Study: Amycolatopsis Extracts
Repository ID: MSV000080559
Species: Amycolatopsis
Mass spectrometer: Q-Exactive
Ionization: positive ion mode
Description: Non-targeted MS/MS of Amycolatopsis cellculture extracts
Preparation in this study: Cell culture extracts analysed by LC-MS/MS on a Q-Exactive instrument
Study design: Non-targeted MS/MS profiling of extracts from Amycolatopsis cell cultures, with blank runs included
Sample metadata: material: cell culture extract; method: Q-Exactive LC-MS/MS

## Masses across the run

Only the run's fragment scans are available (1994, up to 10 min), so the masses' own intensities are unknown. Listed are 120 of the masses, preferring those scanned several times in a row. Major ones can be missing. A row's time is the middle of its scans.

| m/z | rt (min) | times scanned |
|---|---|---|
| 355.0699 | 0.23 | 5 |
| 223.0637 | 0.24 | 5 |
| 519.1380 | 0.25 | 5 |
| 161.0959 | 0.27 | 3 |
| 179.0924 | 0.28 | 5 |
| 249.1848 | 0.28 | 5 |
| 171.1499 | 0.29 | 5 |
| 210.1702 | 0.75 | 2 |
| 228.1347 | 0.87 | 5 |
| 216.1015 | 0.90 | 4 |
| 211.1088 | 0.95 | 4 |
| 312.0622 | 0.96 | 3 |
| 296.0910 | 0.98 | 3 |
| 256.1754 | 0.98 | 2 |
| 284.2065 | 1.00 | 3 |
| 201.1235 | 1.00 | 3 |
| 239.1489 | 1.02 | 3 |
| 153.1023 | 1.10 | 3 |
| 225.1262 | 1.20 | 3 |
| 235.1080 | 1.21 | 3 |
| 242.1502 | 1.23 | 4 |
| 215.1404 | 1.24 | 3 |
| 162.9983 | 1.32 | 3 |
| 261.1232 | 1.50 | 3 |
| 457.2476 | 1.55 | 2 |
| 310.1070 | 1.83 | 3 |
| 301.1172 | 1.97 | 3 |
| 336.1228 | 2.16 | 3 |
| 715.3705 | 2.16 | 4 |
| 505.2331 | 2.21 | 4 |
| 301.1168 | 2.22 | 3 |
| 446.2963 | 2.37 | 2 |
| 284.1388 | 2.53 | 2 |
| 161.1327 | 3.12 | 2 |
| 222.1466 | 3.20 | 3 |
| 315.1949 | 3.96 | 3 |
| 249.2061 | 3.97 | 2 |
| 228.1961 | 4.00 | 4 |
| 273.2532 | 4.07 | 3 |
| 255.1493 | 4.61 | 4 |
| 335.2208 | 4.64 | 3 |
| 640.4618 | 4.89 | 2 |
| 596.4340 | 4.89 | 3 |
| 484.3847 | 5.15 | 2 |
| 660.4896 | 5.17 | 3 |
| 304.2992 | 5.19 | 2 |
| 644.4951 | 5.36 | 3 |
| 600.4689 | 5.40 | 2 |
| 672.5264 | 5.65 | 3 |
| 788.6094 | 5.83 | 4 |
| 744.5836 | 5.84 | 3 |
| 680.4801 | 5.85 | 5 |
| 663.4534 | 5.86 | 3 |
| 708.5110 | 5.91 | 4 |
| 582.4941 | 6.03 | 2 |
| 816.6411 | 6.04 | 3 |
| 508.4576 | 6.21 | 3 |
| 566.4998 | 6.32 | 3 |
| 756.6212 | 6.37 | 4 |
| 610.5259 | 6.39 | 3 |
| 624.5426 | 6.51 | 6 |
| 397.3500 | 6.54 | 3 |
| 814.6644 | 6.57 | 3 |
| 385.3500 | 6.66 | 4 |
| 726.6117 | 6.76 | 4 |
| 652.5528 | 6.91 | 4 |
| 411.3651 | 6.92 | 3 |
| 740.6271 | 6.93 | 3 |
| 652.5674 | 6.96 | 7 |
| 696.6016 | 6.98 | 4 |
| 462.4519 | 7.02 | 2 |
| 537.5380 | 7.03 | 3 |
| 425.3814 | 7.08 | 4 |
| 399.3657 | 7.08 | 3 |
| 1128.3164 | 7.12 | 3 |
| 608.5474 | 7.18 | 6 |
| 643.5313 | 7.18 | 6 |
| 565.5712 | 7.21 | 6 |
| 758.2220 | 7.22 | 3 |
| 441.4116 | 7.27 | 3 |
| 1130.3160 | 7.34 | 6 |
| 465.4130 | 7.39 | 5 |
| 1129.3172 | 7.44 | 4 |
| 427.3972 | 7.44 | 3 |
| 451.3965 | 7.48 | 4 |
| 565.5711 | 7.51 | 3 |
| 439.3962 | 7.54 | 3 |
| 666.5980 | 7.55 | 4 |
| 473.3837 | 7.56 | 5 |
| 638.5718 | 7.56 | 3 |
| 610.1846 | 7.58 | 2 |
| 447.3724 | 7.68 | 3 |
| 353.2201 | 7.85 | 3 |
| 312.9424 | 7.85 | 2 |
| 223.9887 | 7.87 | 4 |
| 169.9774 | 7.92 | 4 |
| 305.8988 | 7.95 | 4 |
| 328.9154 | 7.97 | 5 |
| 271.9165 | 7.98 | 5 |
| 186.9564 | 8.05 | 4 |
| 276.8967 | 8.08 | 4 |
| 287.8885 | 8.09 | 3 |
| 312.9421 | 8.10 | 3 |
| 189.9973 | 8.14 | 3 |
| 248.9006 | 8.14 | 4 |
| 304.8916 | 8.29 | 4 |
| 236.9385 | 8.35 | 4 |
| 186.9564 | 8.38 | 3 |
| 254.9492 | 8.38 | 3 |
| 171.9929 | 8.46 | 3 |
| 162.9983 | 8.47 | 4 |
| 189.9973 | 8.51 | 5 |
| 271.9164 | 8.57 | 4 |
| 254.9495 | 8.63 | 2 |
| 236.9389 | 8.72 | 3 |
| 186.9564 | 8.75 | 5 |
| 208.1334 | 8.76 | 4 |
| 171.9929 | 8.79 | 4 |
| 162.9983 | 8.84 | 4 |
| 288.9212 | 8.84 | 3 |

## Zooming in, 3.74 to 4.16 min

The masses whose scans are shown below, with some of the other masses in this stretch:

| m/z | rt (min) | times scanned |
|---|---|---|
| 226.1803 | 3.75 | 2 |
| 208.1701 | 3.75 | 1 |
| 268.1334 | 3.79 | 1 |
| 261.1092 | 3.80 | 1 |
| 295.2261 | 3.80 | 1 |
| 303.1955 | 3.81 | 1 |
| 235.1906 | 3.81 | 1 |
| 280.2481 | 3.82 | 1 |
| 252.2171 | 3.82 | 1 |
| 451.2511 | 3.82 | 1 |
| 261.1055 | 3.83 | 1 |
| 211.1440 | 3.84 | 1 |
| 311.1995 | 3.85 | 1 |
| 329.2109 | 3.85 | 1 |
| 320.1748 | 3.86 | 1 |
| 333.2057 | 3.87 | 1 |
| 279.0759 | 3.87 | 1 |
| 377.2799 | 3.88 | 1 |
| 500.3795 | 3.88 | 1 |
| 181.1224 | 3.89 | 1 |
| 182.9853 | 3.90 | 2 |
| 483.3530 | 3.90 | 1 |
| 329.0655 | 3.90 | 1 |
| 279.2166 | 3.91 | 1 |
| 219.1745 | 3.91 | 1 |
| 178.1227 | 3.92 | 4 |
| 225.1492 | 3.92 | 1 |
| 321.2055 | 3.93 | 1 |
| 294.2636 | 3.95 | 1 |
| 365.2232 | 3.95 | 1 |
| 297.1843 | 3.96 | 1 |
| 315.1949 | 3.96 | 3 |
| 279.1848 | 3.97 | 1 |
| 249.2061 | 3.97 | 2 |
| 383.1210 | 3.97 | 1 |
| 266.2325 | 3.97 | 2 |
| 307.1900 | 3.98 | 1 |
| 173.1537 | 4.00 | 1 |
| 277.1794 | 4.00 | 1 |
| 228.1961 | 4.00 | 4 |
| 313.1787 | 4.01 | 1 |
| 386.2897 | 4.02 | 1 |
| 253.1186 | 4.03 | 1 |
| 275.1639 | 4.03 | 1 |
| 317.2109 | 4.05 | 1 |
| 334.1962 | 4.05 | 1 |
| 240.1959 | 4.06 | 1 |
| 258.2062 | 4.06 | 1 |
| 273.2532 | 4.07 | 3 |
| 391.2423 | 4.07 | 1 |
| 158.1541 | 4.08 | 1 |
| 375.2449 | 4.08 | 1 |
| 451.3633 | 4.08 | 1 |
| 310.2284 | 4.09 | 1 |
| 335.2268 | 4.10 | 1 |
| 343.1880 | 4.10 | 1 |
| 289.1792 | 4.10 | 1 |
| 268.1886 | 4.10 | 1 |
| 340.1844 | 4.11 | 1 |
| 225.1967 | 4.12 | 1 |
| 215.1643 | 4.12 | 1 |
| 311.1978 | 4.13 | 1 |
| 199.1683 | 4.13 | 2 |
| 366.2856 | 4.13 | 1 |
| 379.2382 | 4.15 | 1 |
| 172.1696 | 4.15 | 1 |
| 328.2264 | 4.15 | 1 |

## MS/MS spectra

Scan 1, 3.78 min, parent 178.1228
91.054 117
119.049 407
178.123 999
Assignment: The ion is C11H16NO+.
Peak formulas, by exact mass: m/z 91.054 C7H7+; m/z 119.049 C8H7O+; m/z 178.123 C11H16NO+ precursor
Ranked candidates for C11H16NO [M]+: trimethyl(phenacyl)azanium, C[N+](C)(C)CC(=O)c1ccccc1 (0.15); (2-formylphenyl)methyl-trimethylazanium, C[N+](C)(C)Cc1ccccc1C=O (0.05); something else (0.80)

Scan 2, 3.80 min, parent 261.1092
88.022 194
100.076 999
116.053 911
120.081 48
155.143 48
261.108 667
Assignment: The ion is C13H18NaO4+. This ion alone may not settle the call. Some main peaks are unassigned, so the spectrum may be mixed.

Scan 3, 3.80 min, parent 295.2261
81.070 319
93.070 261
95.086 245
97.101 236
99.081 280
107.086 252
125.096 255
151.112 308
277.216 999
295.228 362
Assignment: The ion is C18H31O3+.
Peak formulas, by exact mass: m/z 81.070 C6H9+; m/z 93.070 C7H9+; m/z 95.086 C7H11+; m/z 97.101 C7H13+; m/z 99.081 C6H11O+; m/z 107.086 C8H11+; m/z 125.096 C8H13O+; m/z 151.112 C10H15O+; m/z 277.216 C18H29O2+; m/z 295.228 C18H31O3+ precursor

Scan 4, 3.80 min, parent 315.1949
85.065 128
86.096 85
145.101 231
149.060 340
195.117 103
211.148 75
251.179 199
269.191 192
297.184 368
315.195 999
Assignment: Level 4: C20H27O3+.
Peak formulas, by exact mass: m/z 85.065 C5H9O+; m/z 145.101 C11H13+; m/z 149.060 C9H9O2+; m/z 195.117 C15H15+; m/z 211.148 C16H19+; m/z 251.179 C19H23+; m/z 269.191 C19H25O+; m/z 297.184 C20H25O2+; m/z 315.195 C20H27O3+ precursor

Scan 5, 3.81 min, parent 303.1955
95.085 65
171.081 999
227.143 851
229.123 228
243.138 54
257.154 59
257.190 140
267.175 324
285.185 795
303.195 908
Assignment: The ion is C19H27O3+.
Peak formulas, by exact mass: m/z 95.085 C7H11+; m/z 171.081 C12H11O+; m/z 227.143 C16H19O+; m/z 229.123 C15H17O2+; m/z 243.138 C16H19O2+; m/z 257.154 C17H21O2+; m/z 257.190 C18H25O+; m/z 267.175 C19H23O+; m/z 285.185 C19H25O2+; m/z 303.195 C19H27O3+ precursor

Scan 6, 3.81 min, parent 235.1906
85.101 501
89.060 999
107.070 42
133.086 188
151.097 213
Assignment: [M+H]+ of C12H26O4; best candidate, uncertain: 2-[2-(2-hexoxyethoxy)ethoxy]ethanol, CCCCCCOCCOCCOCCO. Likely class: Organooxygen compounds.
Peak formulas, by exact mass: m/z 85.101 C6H13+; m/z 89.060 C4H9O2+; m/z 107.070 C4H11O3+; m/z 133.086 C6H13O3+; m/z 151.097 C6H15O4+
Ranked candidates for C12H26O4 [M+H]+: 2-[2-(2-hexoxyethoxy)ethoxy]ethanol, CCCCCCOCCOCCOCCO (0.55); 2-[2-[2-(4-methylpentoxy)ethoxy]ethoxy]ethanol, CC(C)CCCOCCOCCOCCO (0.11); CCC(C)CCOCCOCCOCCO (in silico) (0.03); something else (0.31)

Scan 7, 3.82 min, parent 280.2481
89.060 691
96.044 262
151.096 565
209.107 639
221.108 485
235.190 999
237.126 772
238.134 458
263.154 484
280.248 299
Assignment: Best ion formula, uncertain: C14H34NO4+. A better scan would help confirm this.

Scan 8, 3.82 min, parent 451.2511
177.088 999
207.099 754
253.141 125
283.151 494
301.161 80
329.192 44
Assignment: No formula scored well. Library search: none.

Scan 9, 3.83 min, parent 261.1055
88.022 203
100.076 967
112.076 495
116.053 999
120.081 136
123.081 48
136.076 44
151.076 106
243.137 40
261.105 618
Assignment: Best ion formula, uncertain: C14H17N2OS+.
Peak formulas, by exact mass: m/z 88.022 C3H6NS+; m/z 100.076 C5H10NO+; m/z 112.076 C6H10NO+; m/z 116.053 C5H10NS+; m/z 120.081 C8H10N+; m/z 123.081 C8H11O+; m/z 136.076 C8H10NO+; m/z 261.105 C14H17N2OS+ precursor

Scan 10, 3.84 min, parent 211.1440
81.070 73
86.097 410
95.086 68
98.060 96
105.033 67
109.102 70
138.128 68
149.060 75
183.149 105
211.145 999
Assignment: C11H19N2O2+; most likely C11H18N2O2 as [M+H]+. No structure assigned.
Peak formulas, by exact mass: m/z 81.070 C6H9+; m/z 86.097 C5H12N+; m/z 95.086 C7H11+; m/z 98.060 C5H8NO+; m/z 105.033 C7H5O+; m/z 109.102 C8H13+; m/z 138.128 C9H16N+; m/z 183.149 C10H19N2O+; m/z 211.145 C11H19N2O2+ precursor
Ranked candidates for C11H18N2O2 [M+H]+: Cyclo(proline-leucine), CC(C)CC1NC(=O)C2CCCN2C1=O (0.44); something else (0.56)

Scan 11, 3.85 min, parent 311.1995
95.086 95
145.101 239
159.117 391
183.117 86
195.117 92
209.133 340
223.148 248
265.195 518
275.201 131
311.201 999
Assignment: The ion is C21H27O2+.
Peak formulas, by exact mass: m/z 95.086 C7H11+; m/z 145.101 C11H13+; m/z 159.117 C12H15+; m/z 183.117 C14H15+; m/z 195.117 C15H15+; m/z 209.133 C16H17+; m/z 223.148 C17H19+; m/z 265.195 C20H25+; m/z 311.201 C21H27O2+ precursor

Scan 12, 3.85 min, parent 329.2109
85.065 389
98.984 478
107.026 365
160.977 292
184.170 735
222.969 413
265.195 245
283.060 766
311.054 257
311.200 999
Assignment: The ion is C21H29O3+. Some main peaks are unassigned, so the spectrum may be mixed.

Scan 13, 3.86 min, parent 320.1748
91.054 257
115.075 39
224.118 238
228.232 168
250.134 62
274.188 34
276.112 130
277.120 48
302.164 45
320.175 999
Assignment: Best ion formula, uncertain: C20H22N3O+.
Peak formulas, by exact mass: m/z 91.054 C7H7+; m/z 224.118 C14H14N3+; m/z 250.134 C16H16N3+; m/z 276.112 C17H14N3O+; m/z 277.120 C17H15N3O+•; m/z 302.164 C20H20N3+; m/z 320.175 C20H22N3O+ precursor

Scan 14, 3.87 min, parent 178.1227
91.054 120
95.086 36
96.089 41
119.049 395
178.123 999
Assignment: The ion is C11H16NO+.
Peak formulas, by exact mass: m/z 91.054 C7H7+; m/z 95.086 C7H11+; m/z 119.049 C8H7O+; m/z 178.123 C11H16NO+ precursor

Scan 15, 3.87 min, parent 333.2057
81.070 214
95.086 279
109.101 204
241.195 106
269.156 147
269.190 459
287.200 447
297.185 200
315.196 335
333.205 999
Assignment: The ion is C20H29O4+.
Peak formulas, by exact mass: m/z 81.070 C6H9+; m/z 95.086 C7H11+; m/z 109.101 C8H13+; m/z 241.195 C18H25+; m/z 269.190 C19H25O+; m/z 287.200 C19H27O2+; m/z 297.185 C20H25O2+; m/z 315.196 C20H27O3+; m/z 333.205 C20H29O4+ precursor

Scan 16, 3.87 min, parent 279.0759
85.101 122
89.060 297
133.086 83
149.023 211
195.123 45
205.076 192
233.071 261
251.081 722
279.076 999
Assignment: Neutral losses: CO to 251.081, CH2O2 to 233.071, C2H2O3 to 205.076. Fragments with one fitting formula: 89.060 C4H9O2+, 85.101 C6H13+. Commonly read as 89.060 (polyethylene glycol unit), though other structures fit. Tentative formulas, best first: C8H15N4O5S+ 0.16; C12H17NaO4P+ 0.08. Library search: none.

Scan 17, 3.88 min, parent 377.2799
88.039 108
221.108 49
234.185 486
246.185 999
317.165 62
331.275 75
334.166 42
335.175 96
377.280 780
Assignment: C22H37N2O3+; most likely C22H36N2O3 as [M+H]+. No structure assigned. Likely class: Carboxylic acids and derivatives.
Peak formulas, by exact mass: m/z 88.039 C3H6NO2+; m/z 234.185 C15H24NO+; m/z 246.185 C16H24NO+; m/z 331.275 C21H35N2O+; m/z 377.280 C22H37N2O3+ precursor

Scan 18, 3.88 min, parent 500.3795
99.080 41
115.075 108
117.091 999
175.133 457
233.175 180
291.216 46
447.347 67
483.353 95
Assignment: Likely PPG (8), CC(O)COC(C)COC(C)COC(C)COC(C)COC(C)COC(C)COC(C)CO (C24H50O9, [M+NH4]+). Likely class: Organooxygen compounds.
Peak formulas, by exact mass: m/z 99.080 C6H11O+; m/z 115.075 C6H11O2+; m/z 117.091 C6H13O2+; m/z 175.133 C9H19O3+; m/z 233.175 C12H25O4+; m/z 483.353 C24H51O9+
Ranked candidates for C24H50O9 [M+NH4]+: PPG (8), CC(O)COC(C)COC(C)COC(C)COC(C)COC(C)COC(C)COC(C)CO (0.77); OCCCOCCCOCCCOCCCOCCCOCCCOCCCOCCCO (0.05); CC(O)COC(C)COC(C)COC(C)COCC(C)OCC(C)OCC(C)OCC(C)O (0.04); something else (0.14)

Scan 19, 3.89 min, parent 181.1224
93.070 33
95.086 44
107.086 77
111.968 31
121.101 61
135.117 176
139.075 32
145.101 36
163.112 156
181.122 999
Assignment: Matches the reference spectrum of Dihydroactinidiolide. Formula C11H16O2, ion [M+H]+, structure CC1(C)CCCC2(C)OC(=O)C=C12. Belongs to Organoheterocyclic compounds / Benzofurans.
Peak formulas, by exact mass: m/z 93.070 C7H9+; m/z 95.086 C7H11+; m/z 107.086 C8H11+; m/z 121.101 C9H13+; m/z 135.117 C10H15+; m/z 139.075 C8H11O2+; m/z 145.101 C11H13+; m/z 163.112 C11H15O+; m/z 181.122 C11H17O2+ precursor

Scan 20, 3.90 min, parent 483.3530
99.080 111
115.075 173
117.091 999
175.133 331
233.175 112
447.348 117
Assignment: Comes out with scan 18, and together they fit one molecule, C24H50O9, as [M+NH4]+ there and [M+H]+ here. [M+H]+ of C24H50O9; best candidate, uncertain: PPG (8), CC(O)COC(C)COC(C)COC(C)COC(C)COC(C)COC(C)COC(C)CO. Likely class: Organooxygen compounds.
Peak formulas, by exact mass: m/z 99.080 C6H11O+; m/z 115.075 C6H11O2+; m/z 117.091 C6H13O2+; m/z 175.133 C9H19O3+; m/z 233.175 C12H25O4+
Ranked candidates for C24H50O9 [M+H]+: PPG (8), CC(O)COC(C)COC(C)COC(C)COC(C)COC(C)COC(C)COC(C)CO (0.62); CC(O)COC(C)COC(C)COC(C)COCC(C)OCC(C)OCC(C)OCC(C)O (0.06); OCCCOCCCOCCCOCCCOCCCOCCCOCCCOCCCO (0.06); something else (0.26)

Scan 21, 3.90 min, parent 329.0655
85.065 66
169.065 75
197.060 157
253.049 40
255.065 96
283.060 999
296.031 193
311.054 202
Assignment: C17H13O7+; most likely C17H12O7 as [M+H]+. No structure assigned.
Peak formulas, by exact mass: m/z 169.065 C12H9O+; m/z 197.060 C13H9O2+; m/z 253.049 C15H9O4+; m/z 255.065 C15H11O4+; m/z 283.060 C16H11O5+; m/z 311.054 C17H11O6+

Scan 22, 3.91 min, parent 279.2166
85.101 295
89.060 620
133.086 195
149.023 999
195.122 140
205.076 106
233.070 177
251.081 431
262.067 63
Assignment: Best ion formula, uncertain: C14H31O5+.

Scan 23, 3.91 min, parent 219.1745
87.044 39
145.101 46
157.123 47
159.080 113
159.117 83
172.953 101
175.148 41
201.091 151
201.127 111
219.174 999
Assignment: Fragments with one fitting formula: 159.117 C12H15+, 145.101 C11H13+. No formula scored well. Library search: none.

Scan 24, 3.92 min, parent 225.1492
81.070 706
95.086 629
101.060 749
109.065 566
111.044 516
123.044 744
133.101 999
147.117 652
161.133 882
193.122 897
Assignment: The ion is C13H21O3+.
Peak formulas, by exact mass: m/z 81.070 C6H9+; m/z 95.086 C7H11+; m/z 101.060 C5H9O2+; m/z 109.065 C7H9O+; m/z 111.044 C6H7O2+; m/z 123.044 C7H7O2+; m/z 133.101 C10H13+; m/z 147.117 C11H15+; m/z 161.133 C12H17+; m/z 193.122 C12H17O2+

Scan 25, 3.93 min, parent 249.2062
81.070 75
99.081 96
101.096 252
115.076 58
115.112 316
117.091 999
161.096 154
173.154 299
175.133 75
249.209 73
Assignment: C13H29O4+; most likely C13H28O4 as [M+H]+. No structure assigned. Likely class: Organooxygen compounds.
Peak formulas, by exact mass: m/z 81.070 C6H9+; m/z 99.081 C6H11O+; m/z 101.096 C6H13O+; m/z 115.076 C6H11O2+; m/z 115.112 C7H15O+; m/z 117.091 C6H13O2+; m/z 173.154 C10H21O2+; m/z 175.133 C9H19O3+; m/z 249.209 C13H29O4+ precursor

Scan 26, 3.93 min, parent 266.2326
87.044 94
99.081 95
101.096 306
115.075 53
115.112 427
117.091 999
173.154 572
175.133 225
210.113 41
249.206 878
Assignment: Appears at about the same time as scan 25, and together they fit one molecule, C13H28O4, as [M+H]+ there and [M+NH4]+ here. [M+NH4]+ of C13H28O4; best candidate, uncertain: Tri(propylene glycol) butyl ether, CCCCOCC(C)OCC(C)OCC(C)O. Likely class: Organooxygen compounds.
Peak formulas, by exact mass: m/z 87.044 C4H7O2+; m/z 99.081 C6H11O+; m/z 101.096 C6H13O+; m/z 115.075 C6H11O2+; m/z 115.112 C7H15O+; m/z 117.091 C6H13O2+; m/z 173.154 C10H21O2+; m/z 249.206 C13H29O4+
Ranked candidates for C13H28O4 [M+NH4]+: Tri(propylene glycol) butyl ether, CCCCOCC(C)OCC(C)OCC(C)O (0.68); 3-[3-(3-butoxypropoxy)propoxy]propan-1-ol, CCCCOCCCOCCCOCCCO (0.08); something else (0.24)

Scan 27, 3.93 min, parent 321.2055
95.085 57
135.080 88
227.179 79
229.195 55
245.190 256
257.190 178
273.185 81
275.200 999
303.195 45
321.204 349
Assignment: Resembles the [M+H]+ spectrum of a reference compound (CC(C(=O)O)=C1CCC2(C)CCC(O)C(C)C2C1=O, m/z 267.1591); the precursor differs by +C4H6. That gives C19H28O4 ([M+H]+). The scaffold is a hypothesis.
Peak formulas, by exact mass: m/z 95.085 C7H11+; m/z 229.195 C17H25+; m/z 257.190 C18H25O+; m/z 275.200 C18H27O2+; m/z 303.195 C19H27O3+; m/z 321.204 C19H29O4+ precursor

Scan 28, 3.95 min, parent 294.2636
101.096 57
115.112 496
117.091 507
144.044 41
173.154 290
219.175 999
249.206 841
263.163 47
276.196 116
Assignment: C15H36NO4+; most likely C15H32O4 as [M+NH4]+. No structure assigned. A better scan would help confirm this.
Peak formulas, by exact mass: m/z 101.096 C6H13O+; m/z 115.112 C7H15O+; m/z 117.091 C6H13O2+; m/z 249.206 C13H29O4+

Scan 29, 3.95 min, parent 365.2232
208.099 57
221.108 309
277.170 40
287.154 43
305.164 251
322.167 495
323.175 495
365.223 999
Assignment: Best ion formula, uncertain: C23H29N2O2+.
Peak formulas, by exact mass: m/z 208.099 C14H12N2+•; m/z 221.108 C15H13N2+; m/z 277.170 C19H21N2+; m/z 287.154 C20H19N2+; m/z 305.164 C20H21N2O+; m/z 322.167 C20H22N2O2+•; m/z 323.175 C20H23N2O2+; m/z 365.223 C23H29N2O2+ precursor
Ranked candidates for C23H28N2O2 [M+H]+: 5-(4-butoxyphenyl)-1-methyl-3-phenyl-4-propoxypyrazole, CCCCOc1ccc(-c2c(OCCC)c(-c3ccccc3)nn2C)cc1 (0.05); 1-(7-nitro-9,9-dipropylfluoren-2-yl)pyrrolidine, CCCC1(CCC)c2cc(N3CCCC3)ccc2-c2ccc([N+](=O)[O-])cc21 (0.03); 3-(4-butoxyphenyl)-1-methyl-5-phenyl-4-propoxypyrazole, CCCCOc1ccc(-c2nn(C)c(-c3ccccc3)c2OCCC)cc1 (0.03); something else (0.89)

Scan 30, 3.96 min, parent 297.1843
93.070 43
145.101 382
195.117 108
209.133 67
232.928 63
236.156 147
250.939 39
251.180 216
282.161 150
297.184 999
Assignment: The ion is C20H25O2+. Likely class: Prenol lipids.
Peak formulas, by exact mass: m/z 93.070 C7H9+; m/z 145.101 C11H13+; m/z 195.117 C15H15+; m/z 209.133 C16H17+; m/z 236.156 C18H20+•; m/z 251.180 C19H23+; m/z 282.161 C19H22O2+•; m/z 297.184 C20H25O2+ precursor

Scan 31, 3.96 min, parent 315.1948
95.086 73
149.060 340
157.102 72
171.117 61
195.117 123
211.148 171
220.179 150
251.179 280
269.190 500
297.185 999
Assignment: Comes out with scan 28, and together they fit one molecule, C15H32O4, as [M+NH4]+ there and [M+K]+ here. From this scan alone: Best ion formula, uncertain: C20H27O3+. A better scan would help confirm this.
Peak formulas, by exact mass: m/z 95.086 C7H11+; m/z 149.060 C9H9O2+; m/z 157.102 C12H13+; m/z 171.117 C13H15+; m/z 195.117 C15H15+; m/z 211.148 C16H19+; m/z 251.179 C19H23+; m/z 269.190 C19H25O+; m/z 297.185 C20H25O2+

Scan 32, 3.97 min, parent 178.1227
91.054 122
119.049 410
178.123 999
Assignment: The ion is C11H16NO+.
Peak formulas, by exact mass: m/z 91.054 C7H7+; m/z 119.049 C8H7O+; m/z 178.123 C11H16NO+ precursor

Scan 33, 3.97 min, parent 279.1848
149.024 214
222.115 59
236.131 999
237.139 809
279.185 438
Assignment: The ion is C19H23N2+.
Peak formulas, by exact mass: m/z 236.131 C16H16N2+•; m/z 237.139 C16H17N2+; m/z 279.185 C19H23N2+ precursor

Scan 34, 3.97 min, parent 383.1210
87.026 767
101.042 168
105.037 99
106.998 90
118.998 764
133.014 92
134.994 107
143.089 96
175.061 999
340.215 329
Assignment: Tentative formulas, best first: C16H23N4O3S2+ 0.10. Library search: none.

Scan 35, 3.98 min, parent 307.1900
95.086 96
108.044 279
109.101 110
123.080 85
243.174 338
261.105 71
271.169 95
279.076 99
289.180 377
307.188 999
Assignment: Neutral losses: H2O to 289.180, 2 H2O to 271.169, CH2O2 + H2O to 243.174. Fragments with one fitting formula: 109.101 C8H13+, 95.086 C7H11+. No formula scored well. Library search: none.

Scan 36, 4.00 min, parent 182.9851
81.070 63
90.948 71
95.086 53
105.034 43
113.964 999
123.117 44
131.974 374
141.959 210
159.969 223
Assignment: Likely inorganic or metal-containing ion.

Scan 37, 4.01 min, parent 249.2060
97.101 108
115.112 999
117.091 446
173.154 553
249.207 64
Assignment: Comes out with scan 26, and the two masses fit one molecule, C13H28O4, as [M+NH4]+ there and [M+H]+ here. So this ion is probably C13H29O4+.
Peak formulas, by exact mass: m/z 97.101 C7H13+; m/z 115.112 C7H15O+; m/z 117.091 C6H13O2+; m/z 173.154 C10H21O2+; m/z 249.207 C13H29O4+ precursor

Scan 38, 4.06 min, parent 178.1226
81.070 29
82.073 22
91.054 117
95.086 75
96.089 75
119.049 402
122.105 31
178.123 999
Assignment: The ion is C11H16NO+.
Peak formulas, by exact mass: m/z 81.070 C6H9+; m/z 91.054 C7H7+; m/z 95.086 C7H11+; m/z 119.049 C8H7O+; m/z 178.123 C11H16NO+ precursor

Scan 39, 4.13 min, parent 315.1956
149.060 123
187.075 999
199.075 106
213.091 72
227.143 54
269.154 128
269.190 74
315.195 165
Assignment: Comes out with scan 28, and the two masses fit one molecule, C15H32O4, as [M+NH4]+ there and [M+K]+ here. Without that clue: The ion is C20H27O3+.
Peak formulas, by exact mass: m/z 149.060 C9H9O2+; m/z 187.075 C12H11O2+; m/z 199.075 C13H11O2+; m/z 213.091 C14H13O2+; m/z 227.143 C16H19O+; m/z 269.154 C18H21O2+; m/z 269.190 C19H25O+; m/z 315.195 C20H27O3+ precursor

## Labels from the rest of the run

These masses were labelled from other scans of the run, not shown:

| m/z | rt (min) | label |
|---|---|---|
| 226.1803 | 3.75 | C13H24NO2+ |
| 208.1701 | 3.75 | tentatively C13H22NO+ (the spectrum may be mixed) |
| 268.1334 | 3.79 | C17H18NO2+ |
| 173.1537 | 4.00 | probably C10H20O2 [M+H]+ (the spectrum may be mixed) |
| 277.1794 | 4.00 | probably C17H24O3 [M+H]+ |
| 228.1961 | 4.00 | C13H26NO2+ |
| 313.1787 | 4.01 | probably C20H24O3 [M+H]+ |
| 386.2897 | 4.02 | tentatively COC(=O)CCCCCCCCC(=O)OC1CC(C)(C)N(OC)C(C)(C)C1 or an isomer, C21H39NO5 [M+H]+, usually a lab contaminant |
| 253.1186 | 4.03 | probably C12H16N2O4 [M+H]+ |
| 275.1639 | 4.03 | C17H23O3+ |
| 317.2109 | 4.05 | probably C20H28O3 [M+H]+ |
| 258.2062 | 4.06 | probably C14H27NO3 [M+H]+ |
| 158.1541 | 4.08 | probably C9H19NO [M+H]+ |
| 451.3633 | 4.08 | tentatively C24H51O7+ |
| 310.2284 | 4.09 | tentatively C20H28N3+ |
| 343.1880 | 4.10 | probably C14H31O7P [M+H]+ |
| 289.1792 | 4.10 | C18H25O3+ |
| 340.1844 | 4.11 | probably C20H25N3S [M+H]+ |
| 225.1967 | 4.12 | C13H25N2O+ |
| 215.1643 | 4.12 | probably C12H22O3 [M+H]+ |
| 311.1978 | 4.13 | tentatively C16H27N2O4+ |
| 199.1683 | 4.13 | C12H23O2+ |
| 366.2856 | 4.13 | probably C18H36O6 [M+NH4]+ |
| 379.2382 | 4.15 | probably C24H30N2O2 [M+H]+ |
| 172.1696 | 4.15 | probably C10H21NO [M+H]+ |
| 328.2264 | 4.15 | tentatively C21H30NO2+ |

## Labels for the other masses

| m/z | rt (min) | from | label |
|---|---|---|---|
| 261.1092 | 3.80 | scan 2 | probably C13H18NaO4+ (the spectrum may be mixed) |
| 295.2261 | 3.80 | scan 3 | C18H31O3+ |
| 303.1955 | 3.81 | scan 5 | C19H27O3+ |
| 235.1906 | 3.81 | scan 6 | tentatively 2-[2-(2-hexoxyethoxy)ethoxy]ethanol, C12H26O4 [M+H]+, usually a lab contaminant |
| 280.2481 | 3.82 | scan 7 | tentatively C14H34NO4+ |
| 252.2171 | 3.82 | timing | probably [M+NH4]+ of the molecule that gives 235.1906 (tentatively 2-[2-(2-hexoxyethoxy)ethoxy]ethanol), usually a lab contaminant |
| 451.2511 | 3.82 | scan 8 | unlabelled |
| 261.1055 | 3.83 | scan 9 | tentatively C14H17N2OS+ |
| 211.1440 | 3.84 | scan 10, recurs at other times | probably C11H18N2O2 [M+H]+ (perhaps background, or a peak's tail) |
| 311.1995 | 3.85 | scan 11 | C21H27O2+ |
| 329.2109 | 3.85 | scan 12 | probably C21H29O3+ (the spectrum may be mixed) |
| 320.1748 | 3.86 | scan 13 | tentatively C20H22N3O+ |
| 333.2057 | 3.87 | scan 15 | C20H29O4+ |
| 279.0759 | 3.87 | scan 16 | unlabelled |
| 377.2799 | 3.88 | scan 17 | probably C22H36N2O3 [M+H]+ |
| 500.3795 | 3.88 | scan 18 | likely PPG (8), C24H50O9 [M+NH4]+, usually a lab contaminant |
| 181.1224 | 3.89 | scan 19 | putatively Dihydroactinidiolide, C11H16O2 [M+H]+ |
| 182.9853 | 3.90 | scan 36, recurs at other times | probably an inorganic or metal-containing ion (perhaps background, or a peak's tail) |
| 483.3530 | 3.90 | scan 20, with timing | probably [M+H]+ of the molecule that gives 500.3795 (likely PPG (8)), usually a lab contaminant |
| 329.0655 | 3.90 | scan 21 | probably C17H12O7 [M+H]+ |
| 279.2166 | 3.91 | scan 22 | tentatively C14H31O5+ |
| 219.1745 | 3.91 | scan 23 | unlabelled |
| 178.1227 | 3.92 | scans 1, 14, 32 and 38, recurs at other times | C11H16NO+ (perhaps background, or a peak's tail) |
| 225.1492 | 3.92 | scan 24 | C13H21O3+ |
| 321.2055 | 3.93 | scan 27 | probably C19H28O4 [M+H]+ |
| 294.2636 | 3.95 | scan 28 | probably C15H32O4 [M+NH4]+ |
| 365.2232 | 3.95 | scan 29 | tentatively C23H29N2O2+ |
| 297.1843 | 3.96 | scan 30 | C20H25O2+ |
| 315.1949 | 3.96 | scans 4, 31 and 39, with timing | C20H27O3+, though it may just be [M+K]+ of the molecule that gives 294.2636 (C15H32O4) |
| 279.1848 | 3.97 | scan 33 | C19H23N2+ |
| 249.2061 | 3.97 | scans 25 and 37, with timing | probably [M+H]+ of the molecule that gives 266.2325 (tentatively Tri(propylene glycol) butyl ether), usually a lab contaminant |
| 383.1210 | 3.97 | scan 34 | unlabelled |
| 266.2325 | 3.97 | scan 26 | tentatively Tri(propylene glycol) butyl ether, C13H28O4 [M+NH4]+, usually a lab contaminant |
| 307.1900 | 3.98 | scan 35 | unlabelled |
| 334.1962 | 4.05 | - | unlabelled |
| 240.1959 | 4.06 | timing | probably [M+H-H2O]+ of the molecule that gives 258.2062 (C14H27NO3) |
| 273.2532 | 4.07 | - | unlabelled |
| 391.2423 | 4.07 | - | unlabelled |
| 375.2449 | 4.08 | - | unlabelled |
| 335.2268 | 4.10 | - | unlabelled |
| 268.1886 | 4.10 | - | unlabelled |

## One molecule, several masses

- At 3.81 min, 2 masses probably come from one molecule, tentatively 2-[2-(2-hexoxyethoxy)ethoxy]ethanol (C12H26O4), usually a lab contaminant: 235.1906 [M+H]+ and 252.2171 [M+NH4]+.
- At 3.88 min, 2 masses probably come from one molecule, likely PPG (8) (C24H50O9), usually a lab contaminant: 500.3795 [M+NH4]+ and 483.3530 [M+H]+.
- At 3.97 min, 2 masses probably come from one molecule, tentatively Tri(propylene glycol) butyl ether (C13H28O4), usually a lab contaminant: 266.2325 [M+NH4]+ and 249.2061 [M+H]+.
- At 4.06 min, 2 masses probably come from one molecule, C14H27NO3: 258.2062 [M+H]+ and 240.1959 [M+H-H2O]+.